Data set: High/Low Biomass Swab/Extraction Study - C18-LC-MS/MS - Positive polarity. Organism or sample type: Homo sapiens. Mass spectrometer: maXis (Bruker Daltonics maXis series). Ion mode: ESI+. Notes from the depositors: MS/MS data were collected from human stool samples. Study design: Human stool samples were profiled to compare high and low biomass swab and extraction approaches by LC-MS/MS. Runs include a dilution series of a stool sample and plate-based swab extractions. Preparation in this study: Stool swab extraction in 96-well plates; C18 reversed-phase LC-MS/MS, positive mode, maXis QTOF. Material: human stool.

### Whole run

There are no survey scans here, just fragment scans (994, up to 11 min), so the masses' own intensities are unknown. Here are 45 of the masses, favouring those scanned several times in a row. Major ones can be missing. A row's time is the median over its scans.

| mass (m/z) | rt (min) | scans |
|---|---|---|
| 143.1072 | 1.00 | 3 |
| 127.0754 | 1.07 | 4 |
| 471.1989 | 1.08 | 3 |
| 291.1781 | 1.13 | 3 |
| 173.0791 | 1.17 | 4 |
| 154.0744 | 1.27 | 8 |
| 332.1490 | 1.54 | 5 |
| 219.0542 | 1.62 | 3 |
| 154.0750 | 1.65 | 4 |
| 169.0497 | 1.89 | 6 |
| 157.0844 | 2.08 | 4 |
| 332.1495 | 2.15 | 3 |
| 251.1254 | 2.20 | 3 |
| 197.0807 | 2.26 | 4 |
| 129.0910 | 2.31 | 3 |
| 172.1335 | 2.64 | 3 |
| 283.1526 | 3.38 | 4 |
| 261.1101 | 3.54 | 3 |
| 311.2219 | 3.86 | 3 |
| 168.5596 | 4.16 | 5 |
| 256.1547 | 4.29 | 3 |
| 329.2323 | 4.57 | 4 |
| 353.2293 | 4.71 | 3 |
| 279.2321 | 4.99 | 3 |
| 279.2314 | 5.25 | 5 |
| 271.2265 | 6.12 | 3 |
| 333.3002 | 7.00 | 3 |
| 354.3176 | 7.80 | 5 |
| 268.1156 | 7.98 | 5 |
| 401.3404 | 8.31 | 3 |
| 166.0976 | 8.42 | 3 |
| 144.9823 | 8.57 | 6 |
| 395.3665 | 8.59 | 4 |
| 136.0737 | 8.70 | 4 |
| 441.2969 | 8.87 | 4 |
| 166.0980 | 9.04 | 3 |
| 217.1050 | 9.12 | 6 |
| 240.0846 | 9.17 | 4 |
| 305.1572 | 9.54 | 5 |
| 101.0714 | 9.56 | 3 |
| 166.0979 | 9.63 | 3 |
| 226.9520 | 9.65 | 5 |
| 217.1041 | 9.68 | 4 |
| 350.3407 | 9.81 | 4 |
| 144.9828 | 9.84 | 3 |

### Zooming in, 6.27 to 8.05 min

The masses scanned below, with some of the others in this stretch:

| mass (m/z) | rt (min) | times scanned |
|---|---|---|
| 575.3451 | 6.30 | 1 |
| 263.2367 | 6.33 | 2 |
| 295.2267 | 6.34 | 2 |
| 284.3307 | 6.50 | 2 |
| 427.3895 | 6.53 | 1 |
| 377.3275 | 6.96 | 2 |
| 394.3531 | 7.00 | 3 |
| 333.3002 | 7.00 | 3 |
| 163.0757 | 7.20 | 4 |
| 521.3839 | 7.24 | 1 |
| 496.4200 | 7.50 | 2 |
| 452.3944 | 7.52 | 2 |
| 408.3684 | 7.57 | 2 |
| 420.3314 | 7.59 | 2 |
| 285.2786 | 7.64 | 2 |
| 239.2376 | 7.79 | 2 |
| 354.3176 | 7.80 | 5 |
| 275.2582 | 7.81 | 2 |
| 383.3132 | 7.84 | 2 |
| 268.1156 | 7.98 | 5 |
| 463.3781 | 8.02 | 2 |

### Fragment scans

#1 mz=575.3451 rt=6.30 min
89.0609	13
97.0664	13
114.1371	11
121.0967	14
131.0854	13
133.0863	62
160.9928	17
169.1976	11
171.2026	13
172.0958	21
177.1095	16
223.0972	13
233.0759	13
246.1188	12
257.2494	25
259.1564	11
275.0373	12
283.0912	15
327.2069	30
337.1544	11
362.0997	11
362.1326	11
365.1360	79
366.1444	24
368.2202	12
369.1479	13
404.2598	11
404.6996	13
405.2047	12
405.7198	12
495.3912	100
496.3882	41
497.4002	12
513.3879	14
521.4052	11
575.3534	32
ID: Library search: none. No formula scored well. Neutral losses: SO3 to 495.3912. Low-mass fragments fit 97.0664 C6H9O+, 89.0609 C4H9O2+.

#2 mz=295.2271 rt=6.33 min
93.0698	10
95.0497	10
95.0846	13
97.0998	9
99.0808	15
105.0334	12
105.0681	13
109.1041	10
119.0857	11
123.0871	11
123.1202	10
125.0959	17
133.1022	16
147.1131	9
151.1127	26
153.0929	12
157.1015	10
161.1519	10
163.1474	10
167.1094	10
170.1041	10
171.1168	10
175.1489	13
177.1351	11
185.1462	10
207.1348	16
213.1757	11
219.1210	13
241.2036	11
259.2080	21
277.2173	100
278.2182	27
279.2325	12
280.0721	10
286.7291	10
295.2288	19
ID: Composition C18H31O3+; not identified further.
Fragment ions:
  93.0698 = C7H9+
  95.0497 = C6H7O+
  95.0846 = C7H11+
  97.0998 = C7H13+
  99.0808 = C6H11O+
  105.0334 = C7H5O+
  119.0857 = C9H11+
  125.0959 = C8H13O+
  133.1022 = C10H13+
  151.1127 = C10H15O+
  157.1015 = C12H13+
  163.1474 = C12H19+
  175.1489 = C13H19+
  259.2080 = C18H27O+ (loss of 2 H2O)
  277.2173 = C18H29O2+ (loss of H2O)
  295.2288 = precursor

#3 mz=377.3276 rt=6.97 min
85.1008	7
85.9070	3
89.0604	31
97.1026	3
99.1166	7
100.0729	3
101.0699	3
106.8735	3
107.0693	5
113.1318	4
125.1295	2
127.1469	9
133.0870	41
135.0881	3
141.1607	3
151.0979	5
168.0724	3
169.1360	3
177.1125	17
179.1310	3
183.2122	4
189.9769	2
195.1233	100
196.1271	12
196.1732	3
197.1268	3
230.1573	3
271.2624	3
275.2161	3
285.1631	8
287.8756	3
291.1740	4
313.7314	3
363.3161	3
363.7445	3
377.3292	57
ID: Likely formula C21H44O5 ([M+H]+, ion C21H45O5+). Likely class: Organooxygen compounds.
Fragment ions:
  85.1008 = C6H13+
  99.1166 = C7H15+
  107.0693 = C4H11O3+
  113.1318 = C8H17+
  127.1469 = C9H19+
  151.0979 = C6H15O4+
  195.1233 = C8H19O5+
  377.3292 = precursor
Candidates for C21H44O5 [M+H]+, with the chance of each:
  2-[2-[2-(2-tridecoxyethoxy)ethoxy]ethoxy]ethanol, CCCCCCCCCCCCCOCCOCCOCCOCCO, p=43%
  2-[2-[2-[2-(11-methyldodecoxy)ethoxy]ethoxy]ethoxy]ethanol, CC(C)CCCCCCCCCCOCCOCCOCCOCCO, p=5%
  something else, p=52%

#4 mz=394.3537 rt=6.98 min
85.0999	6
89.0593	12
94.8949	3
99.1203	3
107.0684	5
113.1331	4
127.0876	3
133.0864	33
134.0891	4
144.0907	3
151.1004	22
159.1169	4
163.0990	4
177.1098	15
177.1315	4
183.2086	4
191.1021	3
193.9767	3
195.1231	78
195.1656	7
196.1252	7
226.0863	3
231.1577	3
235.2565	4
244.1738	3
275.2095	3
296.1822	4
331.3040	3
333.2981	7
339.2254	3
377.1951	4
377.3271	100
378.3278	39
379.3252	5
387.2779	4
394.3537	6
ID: Elutes with scan 3, and together they fit one molecule, C21H44O5, as [M+H]+ there and [M+NH4]+ here. That would make the ion C21H48NO5+.
Fragment ions:
  85.0999 = C6H13+
  113.1331 = C8H17+
  195.1231 = C8H19O5+
  333.2981 = C19H41O4+ (loss of C2H7NO)
  377.3271 = C21H45O5+ (loss of NH3)
  394.3537 = precursor
Candidates for C21H44O5 [M+NH4]+, with the chance of each:
  2-[2-[2-(2-tridecoxyethoxy)ethoxy]ethoxy]ethanol, CCCCCCCCCCCCCOCCOCCOCCOCCO, p=24%
  2-[2-[2-[2-(11-methyldodecoxy)ethoxy]ethoxy]ethoxy]ethanol, CC(C)CCCCCCCCCCOCCOCCOCCOCCO, p=10%
  CCCCCCCCCC(C)CCOCCOCCOCCOCCO (in silico), p=3%
  something else, p=63%

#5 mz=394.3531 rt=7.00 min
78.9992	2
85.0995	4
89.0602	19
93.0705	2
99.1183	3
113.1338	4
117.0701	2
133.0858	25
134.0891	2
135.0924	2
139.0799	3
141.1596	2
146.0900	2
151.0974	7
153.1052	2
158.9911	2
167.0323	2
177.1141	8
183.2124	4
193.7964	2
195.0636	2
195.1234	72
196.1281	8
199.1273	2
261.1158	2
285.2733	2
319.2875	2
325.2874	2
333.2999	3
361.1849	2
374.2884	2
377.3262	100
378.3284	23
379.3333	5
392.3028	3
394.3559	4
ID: Appears at about the same time as scan 3, and together they fit one molecule, C21H44O5, as [M+H]+ there and [M+NH4]+ here. So this ion is probably C21H48NO5+.
Fragment ions:
  151.0974 = C6H15O4+
  183.2124 = C13H27+
  195.1234 = C8H19O5+
  377.3262 = C21H45O5+ (loss of NH3)
  394.3559 = precursor
Candidates for C21H44O5 [M+NH4]+, with the chance of each:
  2-[2-[2-(2-tridecoxyethoxy)ethoxy]ethoxy]ethanol, CCCCCCCCCCCCCOCCOCCOCCOCCO, p=25%
  2-[2-[2-[2-(11-methyldodecoxy)ethoxy]ethoxy]ethoxy]ethanol, CC(C)CCCCCCCCCCOCCOCCOCCOCCO, p=3%
  something else, p=72%

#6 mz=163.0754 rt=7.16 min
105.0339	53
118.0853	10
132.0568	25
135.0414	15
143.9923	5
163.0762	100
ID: Composition C10H11O2+; not identified further. May be an in-source fragment.
Fragment ions:
  105.0339 = C7H5O+ (loss of C3H6O)
  163.0762 = precursor

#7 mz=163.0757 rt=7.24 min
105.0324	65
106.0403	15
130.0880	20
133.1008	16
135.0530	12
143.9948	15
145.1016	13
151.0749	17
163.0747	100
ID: Likely formula C10H10O2 ([M+H]+, ion C10H11O2+).
Fragment ions:
  105.0324 = C7H5O+ (loss of C3H6O)
  163.0747 = precursor
Candidates for C10H10O2 [M+H]+, with the chance of each:
  Benzoylacetone, CC(=O)CC(=O)c1ccccc1, p=24%
  Allyl benzoate, C=CCOC(=O)c1ccccc1, p=12%
  1-(7-methoxycyclohepta-1,3,4,6-tetraen-1-yl)ethanone, COC1=CC=C=CC=C1C(C)=O, p=11%
  something else, p=53%

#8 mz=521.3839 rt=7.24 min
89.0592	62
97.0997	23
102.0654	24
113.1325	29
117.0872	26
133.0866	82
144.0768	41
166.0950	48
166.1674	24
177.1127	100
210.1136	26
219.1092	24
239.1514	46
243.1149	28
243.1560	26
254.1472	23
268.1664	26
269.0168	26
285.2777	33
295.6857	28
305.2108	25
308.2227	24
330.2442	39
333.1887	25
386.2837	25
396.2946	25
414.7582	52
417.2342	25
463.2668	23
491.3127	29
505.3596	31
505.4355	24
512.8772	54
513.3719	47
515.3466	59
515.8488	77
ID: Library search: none. No formula scored well. Low-mass fragments fit 113.1325 C8H17+, 97.0997 C7H13+, 89.0592 C4H9O2+. Commonly read as 89.0592 (polyethylene glycol unit), though other structures fit.

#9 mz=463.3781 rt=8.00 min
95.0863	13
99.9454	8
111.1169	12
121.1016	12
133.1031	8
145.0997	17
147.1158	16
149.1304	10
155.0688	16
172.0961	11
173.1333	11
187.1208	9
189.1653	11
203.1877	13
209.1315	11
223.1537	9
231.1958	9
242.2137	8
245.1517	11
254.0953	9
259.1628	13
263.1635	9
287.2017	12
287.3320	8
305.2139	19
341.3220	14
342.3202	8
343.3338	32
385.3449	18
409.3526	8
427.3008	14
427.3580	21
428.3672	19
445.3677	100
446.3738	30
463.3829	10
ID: Tentative composition C29H51O4+.
Fragment ions:
  95.0863 = C7H11+
  111.1169 = C8H15+
  121.1016 = C9H13+
  147.1158 = C11H15+
  173.1333 = C13H17+
  189.1653 = C14H21+
  209.1315 = C16H17+
  231.1958 = C13H27O3+
  245.1517 = C16H21O2+
  263.1635 = C16H23O3+
  305.2139 = C19H29O3+
  341.3220 = C25H41+
  343.3338 = C25H43+
  385.3449 = C27H45O+ (loss of C2H6O3)
  427.3580 = C29H47O2+ (loss of 2 H2O)
  445.3677 = C29H49O3+ (loss of H2O)
  463.3829 = precursor

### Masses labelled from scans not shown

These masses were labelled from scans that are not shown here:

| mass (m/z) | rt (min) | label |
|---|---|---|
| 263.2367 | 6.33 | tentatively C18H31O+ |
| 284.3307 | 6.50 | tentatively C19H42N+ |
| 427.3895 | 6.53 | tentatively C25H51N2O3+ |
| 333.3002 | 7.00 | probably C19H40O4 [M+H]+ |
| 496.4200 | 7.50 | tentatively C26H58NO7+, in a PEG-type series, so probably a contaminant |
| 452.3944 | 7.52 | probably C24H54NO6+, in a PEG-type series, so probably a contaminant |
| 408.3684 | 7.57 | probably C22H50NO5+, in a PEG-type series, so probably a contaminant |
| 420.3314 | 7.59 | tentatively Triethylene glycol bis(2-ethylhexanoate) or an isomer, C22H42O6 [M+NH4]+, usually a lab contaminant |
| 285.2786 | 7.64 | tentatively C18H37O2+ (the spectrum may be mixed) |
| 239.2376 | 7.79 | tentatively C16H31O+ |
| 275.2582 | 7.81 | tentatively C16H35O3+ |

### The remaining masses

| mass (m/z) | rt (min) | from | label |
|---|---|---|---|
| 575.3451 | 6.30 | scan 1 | unknown |
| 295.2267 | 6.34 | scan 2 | C18H31O3+ |
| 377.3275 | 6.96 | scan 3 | probably C21H44O5 [M+H]+ |
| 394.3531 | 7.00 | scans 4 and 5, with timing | probably [M+NH4]+ of the molecule that gives 377.3275 (C21H44O5) |
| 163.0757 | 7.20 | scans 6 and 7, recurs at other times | probably C10H10O2 [M+H]+ (perhaps background, or a peak's tail) |
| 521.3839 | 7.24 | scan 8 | unknown |
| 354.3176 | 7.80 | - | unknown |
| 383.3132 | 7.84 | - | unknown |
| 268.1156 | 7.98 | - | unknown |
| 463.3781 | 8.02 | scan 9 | tentatively C29H51O4+ |

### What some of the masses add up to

- At 6.96 min, 2 masses probably come from one molecule, C21H44O5: 377.3275 [M+H]+ and 394.3531 [M+NH4]+.